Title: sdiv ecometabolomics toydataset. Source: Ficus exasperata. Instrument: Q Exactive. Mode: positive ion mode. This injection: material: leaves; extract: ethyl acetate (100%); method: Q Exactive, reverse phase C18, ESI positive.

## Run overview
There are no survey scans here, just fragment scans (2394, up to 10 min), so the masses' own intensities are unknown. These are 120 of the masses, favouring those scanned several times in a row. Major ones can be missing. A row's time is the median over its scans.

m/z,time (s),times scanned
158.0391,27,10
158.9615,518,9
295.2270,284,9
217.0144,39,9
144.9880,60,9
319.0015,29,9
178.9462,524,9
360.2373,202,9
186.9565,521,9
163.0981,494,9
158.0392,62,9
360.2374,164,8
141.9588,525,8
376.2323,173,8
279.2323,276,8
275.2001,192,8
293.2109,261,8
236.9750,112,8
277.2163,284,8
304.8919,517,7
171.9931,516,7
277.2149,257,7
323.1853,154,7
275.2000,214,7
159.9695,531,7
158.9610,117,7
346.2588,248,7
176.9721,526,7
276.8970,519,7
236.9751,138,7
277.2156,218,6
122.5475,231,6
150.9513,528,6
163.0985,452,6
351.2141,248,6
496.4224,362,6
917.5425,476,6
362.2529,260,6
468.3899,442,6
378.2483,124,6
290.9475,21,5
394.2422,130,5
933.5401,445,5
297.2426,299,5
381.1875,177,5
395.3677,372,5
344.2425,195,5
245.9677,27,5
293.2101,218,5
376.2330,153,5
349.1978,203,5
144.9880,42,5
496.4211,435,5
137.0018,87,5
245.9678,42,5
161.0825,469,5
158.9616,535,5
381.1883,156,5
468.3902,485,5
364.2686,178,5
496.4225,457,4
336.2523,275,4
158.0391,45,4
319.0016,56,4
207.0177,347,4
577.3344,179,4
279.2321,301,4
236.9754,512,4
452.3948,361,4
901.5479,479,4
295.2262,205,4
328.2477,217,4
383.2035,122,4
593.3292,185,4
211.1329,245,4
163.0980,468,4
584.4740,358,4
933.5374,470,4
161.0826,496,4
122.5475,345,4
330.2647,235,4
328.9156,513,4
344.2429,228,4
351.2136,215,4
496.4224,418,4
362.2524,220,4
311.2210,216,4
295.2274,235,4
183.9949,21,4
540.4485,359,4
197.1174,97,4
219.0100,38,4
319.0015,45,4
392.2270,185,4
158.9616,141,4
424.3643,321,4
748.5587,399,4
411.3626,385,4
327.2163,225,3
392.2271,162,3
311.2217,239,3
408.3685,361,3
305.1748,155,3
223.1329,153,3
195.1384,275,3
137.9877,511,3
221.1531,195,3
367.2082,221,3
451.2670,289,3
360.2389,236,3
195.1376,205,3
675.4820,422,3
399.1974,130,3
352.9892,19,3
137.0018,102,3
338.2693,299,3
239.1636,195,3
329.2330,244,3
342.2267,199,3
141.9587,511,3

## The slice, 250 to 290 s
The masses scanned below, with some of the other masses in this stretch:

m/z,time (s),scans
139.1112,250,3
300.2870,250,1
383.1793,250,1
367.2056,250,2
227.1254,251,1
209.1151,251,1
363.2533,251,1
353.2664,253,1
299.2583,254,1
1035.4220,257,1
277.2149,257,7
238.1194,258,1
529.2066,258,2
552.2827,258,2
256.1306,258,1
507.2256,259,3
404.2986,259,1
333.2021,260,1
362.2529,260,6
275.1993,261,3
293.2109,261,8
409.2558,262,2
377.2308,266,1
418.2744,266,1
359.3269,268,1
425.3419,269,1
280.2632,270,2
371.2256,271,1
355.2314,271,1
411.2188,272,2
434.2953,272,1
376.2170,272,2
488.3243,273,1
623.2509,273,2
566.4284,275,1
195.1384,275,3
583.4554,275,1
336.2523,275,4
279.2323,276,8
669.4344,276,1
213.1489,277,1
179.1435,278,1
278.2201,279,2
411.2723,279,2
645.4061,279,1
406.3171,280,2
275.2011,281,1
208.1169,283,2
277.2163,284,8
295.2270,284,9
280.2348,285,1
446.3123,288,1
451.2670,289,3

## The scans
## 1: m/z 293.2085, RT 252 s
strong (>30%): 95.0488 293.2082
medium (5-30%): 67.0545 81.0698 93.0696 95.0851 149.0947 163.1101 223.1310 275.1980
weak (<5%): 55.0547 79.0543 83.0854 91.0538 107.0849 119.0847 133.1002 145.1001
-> Lipid FA 18:3;O2 (C18H30O4, [M+H-H2O]+), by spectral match. The places of the oxygens and of any double bond are not determined. Belongs to fatty acid.
Annotated peaks:
  55.0547 = C4H7+
  67.0545 = C5H7+
  79.0543 = C6H7+
  81.0698 = C6H9+
  83.0854 = C6H11+
  91.0538 = C7H7+
  93.0696 = C7H9+
  95.0488 = C6H7O+
  95.0851 = C7H11+
  107.0849 = C8H11+
  119.0847 = C9H11+
  133.1002 = C10H13+
  145.1001 = C11H13+
  149.0947 = C10H13O+
  223.1310 = C13H19O3+ (loss of C5H10)
  293.2082 = C18H29O3+ precursor

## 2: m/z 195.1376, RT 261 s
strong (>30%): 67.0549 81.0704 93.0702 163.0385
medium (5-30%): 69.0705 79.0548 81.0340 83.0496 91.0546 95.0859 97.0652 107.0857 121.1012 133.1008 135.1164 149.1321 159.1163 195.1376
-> Ion formula C12H19O2+; adduct and structure open. Estimated probability 1.00.
Annotated peaks:
  67.0549 = C5H7+
  69.0705 = C5H9+
  79.0548 = C6H7+
  81.0340 = C5H5O+
  81.0704 = C6H9+
  83.0496 = C5H7O+
  91.0546 = C7H7+
  93.0702 = C7H9+
  95.0859 = C7H11+
  97.0652 = C6H9O+ (loss of C6H10O)
  107.0857 = C8H11+ (loss of C4H8O2)
  121.1012 = C9H13+ (loss of C3H6O2)
  133.1008 = C10H13+ (loss of C2H6O2)
  135.1164 = C10H15+ (loss of C2H4O2)
  149.1321 = C11H17+ (loss of CH2O2)
  159.1163 = C12H15+ (loss of 2 H2O)
  195.1376 = C12H19O2+ precursor

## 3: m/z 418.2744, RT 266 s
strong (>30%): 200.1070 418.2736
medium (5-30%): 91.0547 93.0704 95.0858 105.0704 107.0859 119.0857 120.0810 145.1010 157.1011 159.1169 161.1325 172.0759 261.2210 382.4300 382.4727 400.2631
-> Tentative formulas, best first: C28H36NO2+, score 0.78. Under C28H36NO2+: fragments: 400.2631 C28H34NO+, 261.2210 C18H29O+, 200.1070 C13H14NO+, 172.0759 C11H10NO+, 161.1325 C12H17+, 159.1169 C12H15+, 157.1011 C12H13+, 145.1010 C11H13+, 120.0810 C8H10N+, 119.0857 C9H11+, 107.0859 C8H11+, 105.0704 C8H9+, 95.0858 C7H11+, 93.0704 C7H9+, 91.0547 C7H7+. Losses from the precursor: H2O to 400.2631.

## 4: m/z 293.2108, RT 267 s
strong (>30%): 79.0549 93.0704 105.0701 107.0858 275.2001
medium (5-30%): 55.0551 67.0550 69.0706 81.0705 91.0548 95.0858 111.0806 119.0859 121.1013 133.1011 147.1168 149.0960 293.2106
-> Ion formula C18H29O3+; adduct and structure open. Estimated probability 1.00. Class: Fatty Acyls.
Annotated peaks:
  55.0551 = C4H7+
  67.0550 = C5H7+
  69.0706 = C5H9+
  79.0549 = C6H7+
  81.0705 = C6H9+
  91.0548 = C7H7+
  93.0704 = C7H9+
  95.0858 = C7H11+
  105.0701 = C8H9+
  107.0858 = C8H11+
  111.0806 = C7H11O+
  119.0859 = C9H11+
  121.1013 = C9H13+
  133.1011 = C10H13+
  147.1168 = C11H15+
  149.0960 = C10H13O+
  275.2001 = C18H27O2+ (loss of H2O)
  293.2106 = C18H29O3+ precursor

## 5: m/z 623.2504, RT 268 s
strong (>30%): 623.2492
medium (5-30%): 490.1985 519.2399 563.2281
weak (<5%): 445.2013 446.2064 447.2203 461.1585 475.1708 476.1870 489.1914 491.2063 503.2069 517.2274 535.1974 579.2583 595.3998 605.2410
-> Likely formula C35H34N4O7 ([M+H]+, ion C35H35N4O7+). Estimated probability 0.95. Class: Tetrapyrroles and derivatives.
Structure candidates for C35H34N4O7 [M+H]+, most likely first:
  CCC1=C(C)c2cc3nc(cc4[nH]c(c5c6[nH]c(cc1n2)c(C)c6C(=O)OC5=O)C(CCC(=O)OC)C4C)C(C)=C3C=CC(=O)O 0.16
  C=CC1=C(C)C2=NC1=CC1=NC(=CC3=NC4=C(C5=NC(=C2)C(C)C5CCC(=O)O)C(O)(C(=O)OC)OC(=O)C4=C3C)C(CC)=C1C (in silico) 0.08
  none of these 0.76
Annotated peaks:
  446.2064 = C26H28N3O4+
  447.2203 = C29H27N4O+
  535.1974 = C31H27N4O5+ (loss of C4H8O2)
  563.2281 = C33H31N4O5+ (loss of C2H4O2)
  579.2583 = C34H35N4O5+ (loss of CO2)
  605.2410 = C35H33N4O6+ (loss of H2O)
  623.2492 = C35H35N4O7+ precursor

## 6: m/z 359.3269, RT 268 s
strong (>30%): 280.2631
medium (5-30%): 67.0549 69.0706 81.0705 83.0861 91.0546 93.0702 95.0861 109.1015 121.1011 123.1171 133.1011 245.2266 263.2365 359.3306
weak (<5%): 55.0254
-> Tentative composition C20H43N2O3+. This spectrum alone may not be enough to confirm it. Estimated probability 0.55.
Annotated peaks:
  67.0549 = C5H7+
  69.0706 = C5H9+
  81.0705 = C6H9+
  83.0861 = C6H11+
  91.0546 = C7H7+
  93.0702 = C7H9+
  95.0861 = C7H11+
  109.1015 = C8H13+
  121.1011 = C9H13+
  123.1171 = C9H15+
  133.1011 = C10H13+
  245.2266 = C18H29+
  263.2365 = C18H31O+
  280.2631 = C18H34NO+
  359.3306 = C20H43N2O3+ precursor

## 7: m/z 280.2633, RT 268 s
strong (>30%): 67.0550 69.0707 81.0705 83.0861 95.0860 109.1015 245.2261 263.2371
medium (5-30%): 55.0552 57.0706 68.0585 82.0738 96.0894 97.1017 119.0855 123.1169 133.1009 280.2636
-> Tentative composition C18H34NO+. Estimated probability 0.80.
Annotated peaks:
  55.0552 = C4H7+
  57.0706 = C4H9+
  67.0550 = C5H7+
  69.0707 = C5H9+
  81.0705 = C6H9+
  83.0861 = C6H11+
  95.0860 = C7H11+
  97.1017 = C7H13+
  109.1015 = C8H13+
  119.0855 = C9H11+
  123.1169 = C9H15+
  133.1009 = C10H13+
  245.2261 = C18H29+ (loss of H2O + NH3)
  263.2371 = C18H31O+ (loss of NH3)
  280.2636 = C18H34NO+ precursor

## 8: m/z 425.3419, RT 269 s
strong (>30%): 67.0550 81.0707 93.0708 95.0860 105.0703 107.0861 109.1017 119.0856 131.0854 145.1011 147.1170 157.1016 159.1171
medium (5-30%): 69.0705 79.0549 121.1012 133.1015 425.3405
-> Ion formula C29H45O2+; adduct and structure open. Estimated probability 1.00. Class: Steroids and steroid derivatives.
Annotated peaks:
  67.0550 = C5H7+
  69.0705 = C5H9+
  79.0549 = C6H7+
  81.0707 = C6H9+
  93.0708 = C7H9+
  95.0860 = C7H11+
  105.0703 = C8H9+
  107.0861 = C8H11+
  109.1017 = C8H13+
  119.0856 = C9H11+
  121.1012 = C9H13+
  131.0854 = C10H11+
  133.1015 = C10H13+
  145.1011 = C11H13+
  147.1170 = C11H15+
  157.1016 = C12H13+
  159.1171 = C12H15+
  425.3405 = C29H45O2+ precursor

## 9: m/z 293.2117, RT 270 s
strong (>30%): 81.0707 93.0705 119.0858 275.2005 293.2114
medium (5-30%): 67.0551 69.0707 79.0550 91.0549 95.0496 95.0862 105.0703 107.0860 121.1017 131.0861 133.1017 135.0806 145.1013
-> Ion formula C18H29O3+; adduct and structure open. Estimated probability 0.99. Class: Fatty Acyls.
Annotated peaks:
  67.0551 = C5H7+
  69.0707 = C5H9+
  79.0550 = C6H7+
  81.0707 = C6H9+
  91.0549 = C7H7+
  93.0705 = C7H9+
  95.0496 = C6H7O+
  95.0862 = C7H11+
  105.0703 = C8H9+
  107.0860 = C8H11+
  119.0858 = C9H11+
  121.1017 = C9H13+
  131.0861 = C10H11+
  133.1017 = C10H13+
  135.0806 = C9H11O+
  145.1013 = C11H13+
  275.2005 = C18H27O2+ (loss of H2O)
  293.2114 = C18H29O3+ precursor

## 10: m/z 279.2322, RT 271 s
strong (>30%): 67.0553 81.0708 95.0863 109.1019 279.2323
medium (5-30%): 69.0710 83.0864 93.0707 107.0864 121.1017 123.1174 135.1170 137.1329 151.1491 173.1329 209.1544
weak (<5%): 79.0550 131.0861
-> Ion formula C18H31O2+; adduct and structure open. Estimated probability 1.00. Class: Fatty Acyls.
Annotated peaks:
  67.0553 = C5H7+
  69.0710 = C5H9+
  79.0550 = C6H7+
  81.0708 = C6H9+
  83.0864 = C6H11+
  93.0707 = C7H9+
  95.0863 = C7H11+
  107.0864 = C8H11+
  109.1019 = C8H13+
  121.1017 = C9H13+
  123.1174 = C9H15+
  131.0861 = C10H11+
  135.1170 = C10H15+
  137.1329 = C10H17+
  151.1491 = C11H19+
  209.1544 = C13H21O2+ (loss of C5H10)
  279.2323 = C18H31O2+ precursor

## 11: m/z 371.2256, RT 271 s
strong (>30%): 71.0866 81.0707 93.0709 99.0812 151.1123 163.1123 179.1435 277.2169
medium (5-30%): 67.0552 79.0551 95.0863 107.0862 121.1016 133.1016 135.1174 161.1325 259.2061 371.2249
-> Tentative formulas, best first: C20H35O4S+, score 0.25. Small ions: 135.1174 C10H15+, 107.0862 C8H11+, 95.0863 C7H11+, 93.0709 C7H9+, 81.0707 C6H9+, 79.0551 C6H7+, 71.0866 C5H11+, 67.0552 C5H7+.

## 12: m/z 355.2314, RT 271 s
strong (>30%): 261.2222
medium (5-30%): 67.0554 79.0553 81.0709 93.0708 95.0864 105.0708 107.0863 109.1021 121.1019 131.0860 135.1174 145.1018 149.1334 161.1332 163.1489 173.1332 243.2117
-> Tentative formulas, best first: C20H35O3S+, score 0.19. Small ions: 163.1489 C12H19+, 161.1332 C12H17+, 149.1334 C11H17+, 145.1018 C11H13+, 135.1174 C10H15+, 131.0860 C10H11+, 121.1019 C9H13+, 109.1021 C8H13+, 107.0863 C8H11+, 105.0708 C8H9+, 95.0864 C7H11+, 93.0708 C7H9+, 81.0709 C6H9+, 79.0553 C6H7+, 67.0554 C5H7+.

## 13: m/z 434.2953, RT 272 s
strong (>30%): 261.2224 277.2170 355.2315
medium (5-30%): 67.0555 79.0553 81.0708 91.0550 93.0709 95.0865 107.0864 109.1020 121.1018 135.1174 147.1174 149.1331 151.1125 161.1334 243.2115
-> Tentative composition C25H40NO5+. This spectrum alone may not be enough to confirm it. Estimated probability 0.62.
Annotated peaks:
  67.0555 = C5H7+
  79.0553 = C6H7+
  81.0708 = C6H9+
  91.0550 = C7H7+
  93.0709 = C7H9+
  95.0865 = C7H11+
  107.0864 = C8H11+
  109.1020 = C8H13+
  121.1018 = C9H13+
  135.1174 = C10H15+
  147.1174 = C11H15+
  149.1331 = C11H17+
  151.1125 = C10H15O+
  161.1334 = C12H17+
  243.2115 = C18H27+
  261.2224 = C18H29O+
  277.2170 = C18H29O2+

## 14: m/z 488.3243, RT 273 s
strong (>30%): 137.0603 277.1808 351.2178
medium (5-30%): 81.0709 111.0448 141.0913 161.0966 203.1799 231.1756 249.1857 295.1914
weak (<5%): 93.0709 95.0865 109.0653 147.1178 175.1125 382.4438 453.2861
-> Tentative composition C25H46NO8+. A better scan would help confirm this. Some main peaks are unassigned, so the spectrum may be mixed.

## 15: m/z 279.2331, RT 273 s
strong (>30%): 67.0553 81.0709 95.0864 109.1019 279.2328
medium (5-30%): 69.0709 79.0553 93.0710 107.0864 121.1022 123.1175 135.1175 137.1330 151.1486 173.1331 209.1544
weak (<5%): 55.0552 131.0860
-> Ion formula C18H31O2+; adduct and structure open. Estimated probability 1.00. Class: Fatty Acyls.
Annotated peaks:
  55.0552 = C4H7+
  67.0553 = C5H7+
  69.0709 = C5H9+
  79.0553 = C6H7+
  81.0709 = C6H9+
  93.0710 = C7H9+
  95.0864 = C7H11+
  107.0864 = C8H11+
  109.1019 = C8H13+
  121.1022 = C9H13+
  123.1175 = C9H15+
  131.0860 = C10H11+
  135.1175 = C10H15+
  137.1330 = C10H17+
  151.1486 = C11H19+
  209.1544 = C13H21O2+ (loss of C5H10)
  279.2328 = C18H31O2+ precursor

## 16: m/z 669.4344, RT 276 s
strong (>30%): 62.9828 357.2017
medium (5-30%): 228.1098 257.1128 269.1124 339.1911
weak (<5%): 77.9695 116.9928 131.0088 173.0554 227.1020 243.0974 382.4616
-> Tentative composition C40H61O8+. Another ion of the same compound would help confirm this. Some main peaks are unassigned, so the spectrum may be mixed.

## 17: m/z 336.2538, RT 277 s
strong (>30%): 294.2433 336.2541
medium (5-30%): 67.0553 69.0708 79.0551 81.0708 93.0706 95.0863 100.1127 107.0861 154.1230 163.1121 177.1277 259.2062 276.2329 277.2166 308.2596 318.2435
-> Tentative composition C20H34NO3+. Estimated probability 0.80.
Annotated peaks:
  67.0553 = C5H7+
  69.0708 = C5H9+
  79.0551 = C6H7+
  81.0708 = C6H9+
  93.0706 = C7H9+
  95.0863 = C7H11+
  100.1127 = C6H14N+
  107.0861 = C8H11+
  154.1230 = C9H16NO+
  163.1121 = C11H15O+
  177.1277 = C12H17O+
  259.2062 = C18H27O+ (loss of C2H7NO2)
  276.2329 = C18H30NO+ (loss of C2H4O2)
  277.2166 = C18H29O2+ (loss of C2H5NO)
  294.2433 = C18H32NO2+ (loss of C2H2O)
  308.2596 = C19H34NO2+ (loss of CO)
  318.2435 = C20H32NO2+ (loss of H2O)
  336.2541 = C20H34NO3+ precursor

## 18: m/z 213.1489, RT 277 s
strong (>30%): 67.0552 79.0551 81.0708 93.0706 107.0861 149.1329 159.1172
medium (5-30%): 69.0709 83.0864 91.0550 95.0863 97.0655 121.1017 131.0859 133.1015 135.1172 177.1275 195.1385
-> Ion formula C12H21O3+; adduct and structure open. Estimated probability 1.00.
Annotated peaks:
  67.0552 = C5H7+
  69.0709 = C5H9+
  79.0551 = C6H7+
  81.0708 = C6H9+
  83.0864 = C6H11+
  91.0550 = C7H7+
  93.0706 = C7H9+
  95.0863 = C7H11+
  97.0655 = C6H9O+
  107.0861 = C8H11+
  121.1017 = C9H13+ (loss of C3H8O3)
  131.0859 = C10H11+
  133.1015 = C10H13+
  135.1172 = C10H15+ (loss of C2H6O3)
  149.1329 = C11H17+ (loss of CH2O2 + H2O)
  159.1172 = C12H15+ (loss of 3 H2O)
  177.1275 = C12H17O+ (loss of 2 H2O)
  195.1385 = C12H19O2+ (loss of H2O)

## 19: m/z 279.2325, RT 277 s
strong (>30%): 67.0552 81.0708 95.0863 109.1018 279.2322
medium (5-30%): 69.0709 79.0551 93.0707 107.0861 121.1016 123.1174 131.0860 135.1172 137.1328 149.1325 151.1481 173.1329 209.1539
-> Ion formula C18H31O2+; adduct and structure open. Estimated probability 1.00. Class: Fatty Acyls.
Annotated peaks:
  67.0552 = C5H7+
  69.0709 = C5H9+
  79.0551 = C6H7+
  81.0708 = C6H9+
  93.0707 = C7H9+
  95.0863 = C7H11+
  107.0861 = C8H11+
  109.1018 = C8H13+
  121.1016 = C9H13+
  123.1174 = C9H15+
  131.0860 = C10H11+
  135.1172 = C10H15+
  137.1328 = C10H17+
  149.1325 = C11H17+
  151.1481 = C11H19+
  209.1539 = C13H21O2+ (loss of C5H10)
  279.2322 = C18H31O2+ precursor

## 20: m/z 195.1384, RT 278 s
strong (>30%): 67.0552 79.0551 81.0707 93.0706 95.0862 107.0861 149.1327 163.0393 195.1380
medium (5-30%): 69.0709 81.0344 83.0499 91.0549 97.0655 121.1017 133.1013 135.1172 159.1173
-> Ion formula C12H19O2+; adduct and structure open. Estimated probability 0.92.
Annotated peaks:
  67.0552 = C5H7+
  69.0709 = C5H9+
  79.0551 = C6H7+
  81.0344 = C5H5O+
  81.0707 = C6H9+
  83.0499 = C5H7O+
  91.0549 = C7H7+
  93.0706 = C7H9+
  95.0862 = C7H11+
  97.0655 = C6H9O+ (loss of C6H10O)
  107.0861 = C8H11+ (loss of C4H8O2)
  121.1017 = C9H13+ (loss of C3H6O2)
  133.1013 = C10H13+ (loss of C2H6O2)
  135.1172 = C10H15+ (loss of C2H4O2)
  149.1327 = C11H17+ (loss of CH2O2)
  159.1173 = C12H15+ (loss of 2 H2O)
  195.1380 = C12H19O2+ precursor

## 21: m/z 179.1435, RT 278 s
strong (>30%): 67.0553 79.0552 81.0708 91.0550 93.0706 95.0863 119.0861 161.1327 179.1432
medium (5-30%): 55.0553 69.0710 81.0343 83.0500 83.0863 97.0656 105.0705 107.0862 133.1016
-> Ion formula C12H19O+; adduct and structure open. Estimated probability 1.00.
Annotated peaks:
  55.0553 = C4H7+
  67.0553 = C5H7+
  69.0710 = C5H9+
  79.0552 = C6H7+
  81.0343 = C5H5O+ (loss of C7H14)
  81.0708 = C6H9+ (loss of C6H10O)
  83.0500 = C5H7O+ (loss of C7H12)
  83.0863 = C6H11+ (loss of C6H8O)
  91.0550 = C7H7+ (loss of C5H12O)
  93.0706 = C7H9+ (loss of C5H10O)
  95.0863 = C7H11+ (loss of C5H8O)
  97.0656 = C6H9O+ (loss of C6H10)
  105.0705 = C8H9+ (loss of C4H10O)
  107.0862 = C8H11+ (loss of C4H8O)
  119.0861 = C9H11+ (loss of C3H8O)
  133.1016 = C10H13+ (loss of C2H6O)
  161.1327 = C12H17+ (loss of H2O)
  179.1432 = C12H19O+ precursor

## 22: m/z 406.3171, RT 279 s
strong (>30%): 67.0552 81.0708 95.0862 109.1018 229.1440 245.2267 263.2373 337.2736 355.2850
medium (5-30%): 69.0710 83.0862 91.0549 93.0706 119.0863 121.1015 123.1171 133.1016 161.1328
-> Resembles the [M+NH4]+ spectrum of MG 18:2 (m/z 372.3108); the precursor differs by +H2O2. That gives C21H40O6 ([M+NH4]+). The link is tentative.
Annotated peaks:
  81.0708 = C6H9+
  83.0862 = C6H11+
  91.0549 = C7H7+
  93.0706 = C7H9+
  95.0862 = C7H11+
  109.1018 = C8H13+
  119.0863 = C9H11+
  121.1015 = C9H13+
  123.1171 = C9H15+
  133.1016 = C10H13+
  161.1328 = C12H17+
  245.2267 = C18H29+
  263.2373 = C18H31O+

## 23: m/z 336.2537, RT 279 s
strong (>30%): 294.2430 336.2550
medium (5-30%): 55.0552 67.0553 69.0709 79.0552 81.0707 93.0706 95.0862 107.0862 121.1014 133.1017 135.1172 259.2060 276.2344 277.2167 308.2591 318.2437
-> Ion formula C20H34NO3+; adduct and structure open. Estimated probability 1.00.
Annotated peaks:
  55.0552 = C4H7+
  67.0553 = C5H7+
  69.0709 = C5H9+
  79.0552 = C6H7+
  81.0707 = C6H9+
  93.0706 = C7H9+
  95.0862 = C7H11+
  107.0862 = C8H11+
  121.1014 = C9H13+
  133.1017 = C10H13+
  135.1172 = C10H15+
  259.2060 = C18H27O+ (loss of C2H7NO2)
  276.2344 = C18H30NO+ (loss of C2H4O2)
  277.2167 = C18H29O2+ (loss of C2H5NO)
  294.2430 = C18H32NO2+ (loss of C2H2O)
  308.2591 = C19H34NO2+ (loss of CO)
  318.2437 = C20H32NO2+ (loss of H2O)
  336.2550 = C20H34NO3+ precursor

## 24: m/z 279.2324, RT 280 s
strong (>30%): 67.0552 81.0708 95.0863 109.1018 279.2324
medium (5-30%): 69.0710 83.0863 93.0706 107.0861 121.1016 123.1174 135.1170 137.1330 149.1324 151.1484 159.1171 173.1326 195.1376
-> Ion formula C18H31O2+; adduct and structure open. Estimated probability 1.00. Class: Fatty Acyls.
Annotated peaks:
  67.0552 = C5H7+
  69.0710 = C5H9+
  81.0708 = C6H9+
  83.0863 = C6H11+
  93.0706 = C7H9+
  95.0863 = C7H11+
  107.0861 = C8H11+
  109.1018 = C8H13+
  121.1016 = C9H13+
  123.1174 = C9H15+
  135.1170 = C10H15+
  137.1330 = C10H17+
  149.1324 = C11H17+
  151.1484 = C11H19+
  195.1376 = C12H19O2+ (loss of C6H12)
  279.2324 = C18H31O2+ precursor

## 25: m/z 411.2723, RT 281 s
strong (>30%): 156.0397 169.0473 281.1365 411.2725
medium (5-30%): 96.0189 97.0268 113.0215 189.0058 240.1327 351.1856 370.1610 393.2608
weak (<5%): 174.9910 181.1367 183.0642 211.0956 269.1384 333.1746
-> Elutes with scan 22, and together they fit one molecule, C21H40O6, as [M+NH4]+ there and [M+Na]+ here. So this ion is probably C21H40NaO6+.
Annotated peaks:
  97.0268 = C3H6NaO2+
  113.0215 = C3H6NaO3+
  169.0473 = C6H10NaO4+
  281.1365 = C13H22NaO5+
  393.2608 = C21H38NaO5+ (loss of H2O)
  411.2725 = C21H40NaO6+ precursor

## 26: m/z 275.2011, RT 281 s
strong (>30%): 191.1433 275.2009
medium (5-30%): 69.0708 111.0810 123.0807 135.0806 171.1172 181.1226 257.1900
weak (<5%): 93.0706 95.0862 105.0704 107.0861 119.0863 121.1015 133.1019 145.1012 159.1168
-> Ion formula C18H27O2+; adduct and structure open. Estimated probability 1.00.
Structure candidates for C18H26O2 [M+H]+, most likely first:
  CC(=O)C=CC=C(C)C=CC12OC1(C)CCCC2(C)C 0.36
  CC(=O)CCC=C(C)C=CC1=C(C)C(=O)CCC1(C)C 0.17
  CC(=O)CCC=C(C)C=CC1C(C)=CC(=O)CC1(C)C 0.04
  CC(=O)C=CC1(C)C(C)CCC2(C)C(C)=CC(=O)CC21 0.04
  none of these 0.39
Annotated peaks:
  69.0708 = C5H9+
  93.0706 = C7H9+
  105.0704 = C8H9+
  111.0810 = C7H11O+
  121.1015 = C9H13+
  123.0807 = C8H11O+
  135.0806 = C9H11O+
  159.1168 = C12H15+
  171.1172 = C13H15+
  181.1226 = C11H17O2+ (loss of C7H10)
  191.1433 = C13H19O+ (loss of C5H8O)
  257.1900 = C18H25O+ (loss of H2O)
  275.2009 = C18H27O2+ precursor

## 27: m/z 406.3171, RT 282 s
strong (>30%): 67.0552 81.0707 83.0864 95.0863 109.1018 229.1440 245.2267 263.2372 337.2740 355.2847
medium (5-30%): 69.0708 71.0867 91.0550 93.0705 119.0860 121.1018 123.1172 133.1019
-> Likely formula C21H40O6 ([M+NH4]+, ion C21H44NO6+). Estimated probability 0.94.
Annotated peaks:
  67.0552 = C5H7+
  69.0708 = C5H9+
  71.0867 = C5H11+
  81.0707 = C6H9+
  83.0864 = C6H11+
  91.0550 = C7H7+
  93.0705 = C7H9+
  95.0863 = C7H11+
  109.1018 = C8H13+
  119.0860 = C9H11+
  121.1018 = C9H13+
  123.1172 = C9H15+
  133.1019 = C10H13+
  245.2267 = C18H29+
  263.2372 = C18H31O+

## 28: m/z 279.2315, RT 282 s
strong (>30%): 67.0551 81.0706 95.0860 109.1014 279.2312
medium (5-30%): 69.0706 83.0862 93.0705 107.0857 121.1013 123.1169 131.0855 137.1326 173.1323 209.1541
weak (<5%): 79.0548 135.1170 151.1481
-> Ion formula C18H31O2+; adduct and structure open. Estimated probability 1.00. Class: Fatty Acyls.
Annotated peaks:
  67.0551 = C5H7+
  69.0706 = C5H9+
  79.0548 = C6H7+
  81.0706 = C6H9+
  83.0862 = C6H11+
  93.0705 = C7H9+
  95.0860 = C7H11+
  107.0857 = C8H11+
  109.1014 = C8H13+
  121.1013 = C9H13+
  123.1169 = C9H15+
  131.0855 = C10H11+
  137.1326 = C10H17+
  209.1541 = C13H21O2+ (loss of C5H10)
  279.2312 = C18H31O2+ precursor

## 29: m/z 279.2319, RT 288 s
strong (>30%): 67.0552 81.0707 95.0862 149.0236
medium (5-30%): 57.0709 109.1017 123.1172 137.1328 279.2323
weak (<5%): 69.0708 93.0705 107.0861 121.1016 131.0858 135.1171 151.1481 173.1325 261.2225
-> Ion formula C18H31O2+; adduct and structure open. Estimated probability 1.00. Class: Fatty Acyls.
Annotated peaks:
  57.0709 = C4H9+
  67.0552 = C5H7+
  69.0708 = C5H9+
  81.0707 = C6H9+
  93.0705 = C7H9+
  95.0862 = C7H11+
  107.0861 = C8H11+
  109.1017 = C8H13+
  123.1172 = C9H15+
  137.1328 = C10H17+
  279.2323 = C18H31O2+ precursor

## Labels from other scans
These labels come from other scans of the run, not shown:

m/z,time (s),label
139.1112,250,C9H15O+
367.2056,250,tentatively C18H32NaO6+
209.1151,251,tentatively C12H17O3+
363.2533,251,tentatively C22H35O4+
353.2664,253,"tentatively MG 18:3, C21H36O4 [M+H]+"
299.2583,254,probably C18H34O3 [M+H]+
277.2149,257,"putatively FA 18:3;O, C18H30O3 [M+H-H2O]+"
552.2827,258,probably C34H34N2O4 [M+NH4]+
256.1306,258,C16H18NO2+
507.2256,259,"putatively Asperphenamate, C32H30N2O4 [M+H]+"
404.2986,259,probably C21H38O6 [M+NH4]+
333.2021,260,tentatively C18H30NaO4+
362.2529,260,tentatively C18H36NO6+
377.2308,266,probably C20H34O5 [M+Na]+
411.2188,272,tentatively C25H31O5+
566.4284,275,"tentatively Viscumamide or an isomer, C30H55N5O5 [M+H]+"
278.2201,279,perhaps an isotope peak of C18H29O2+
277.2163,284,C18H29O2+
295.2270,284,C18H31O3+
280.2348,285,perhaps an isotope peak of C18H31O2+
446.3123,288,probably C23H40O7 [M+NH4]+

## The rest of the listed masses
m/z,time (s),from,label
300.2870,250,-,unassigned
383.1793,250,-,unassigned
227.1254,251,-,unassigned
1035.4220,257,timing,probably [2M+Na]+ of the molecule that gives 507.2256 (putatively Asperphenamate)
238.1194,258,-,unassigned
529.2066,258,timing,probably [M+Na]+ of the molecule that gives 507.2256 (putatively Asperphenamate)
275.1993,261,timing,probably [M+H-2H2O]+ of the molecule that gives 293.2109 (putatively FA 18:3;O2)
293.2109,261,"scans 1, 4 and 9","putatively FA 18:3;O2, C18H30O4 [M+H-H2O]+"
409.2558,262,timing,probably [M+Na]+ of the molecule that gives 404.2986 (C21H38O6)
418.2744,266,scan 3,unassigned
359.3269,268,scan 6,tentatively C20H43N2O3+
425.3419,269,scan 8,C29H45O2+
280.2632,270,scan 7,tentatively C18H34NO+
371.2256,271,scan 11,unassigned
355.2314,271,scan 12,unassigned
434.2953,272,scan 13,tentatively C25H40NO5+
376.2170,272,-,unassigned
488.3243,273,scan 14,tentatively C25H46NO8+ (the spectrum may be mixed)
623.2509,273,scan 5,probably C35H34N4O7 [M+H]+
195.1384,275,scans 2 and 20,C12H19O2+
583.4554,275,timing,probably [M+NH4]+ of the molecule that gives 566.4284 (tentatively Viscumamide or an isomer)
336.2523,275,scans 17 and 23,tentatively C20H34NO3+
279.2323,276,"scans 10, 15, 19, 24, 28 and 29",C18H31O2+
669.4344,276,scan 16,tentatively C40H61O8+ (the spectrum may be mixed)
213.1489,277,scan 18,C12H21O3+
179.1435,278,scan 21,C12H19O+
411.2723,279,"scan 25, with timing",probably [M+Na]+ of the molecule that gives 406.3171 (C21H40O6)
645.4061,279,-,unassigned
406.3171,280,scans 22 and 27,probably C21H40O6 [M+NH4]+
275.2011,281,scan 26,C18H27O2+
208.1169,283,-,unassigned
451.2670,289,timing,probably [M+Na]+ of the molecule that gives 446.3123 (C23H40O7)

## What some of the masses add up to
- At 259 s, 3 masses probably come from one molecule, putatively Asperphenamate (C32H30N2O4): 507.2256 [M+H]+, 529.2066 [M+Na]+ and 1035.4220 [2M+Na]+.
- At 259 s, 2 masses probably come from one molecule, C21H38O6: 404.2986 [M+NH4]+ and 409.2558 [M+Na]+.
- At 261 s, 2 masses probably come from one molecule, putatively FA 18:3;O2 (C18H30O4): 293.2109 [M+H-H2O]+ and 275.1993 [M+H-2H2O]+.
- At 275 s, 2 masses probably come from one molecule, tentatively Viscumamide or an isomer (C30H55N5O5): 566.4284 [M+H]+ and 583.4554 [M+NH4]+.
- At 280 s, 2 masses probably come from one molecule, C21H40O6: 406.3171 [M+NH4]+ and 411.2723 [M+Na]+.
- At 288 s, 2 masses probably come from one molecule, C23H40O7: 446.3123 [M+NH4]+ and 451.2670 [M+Na]+.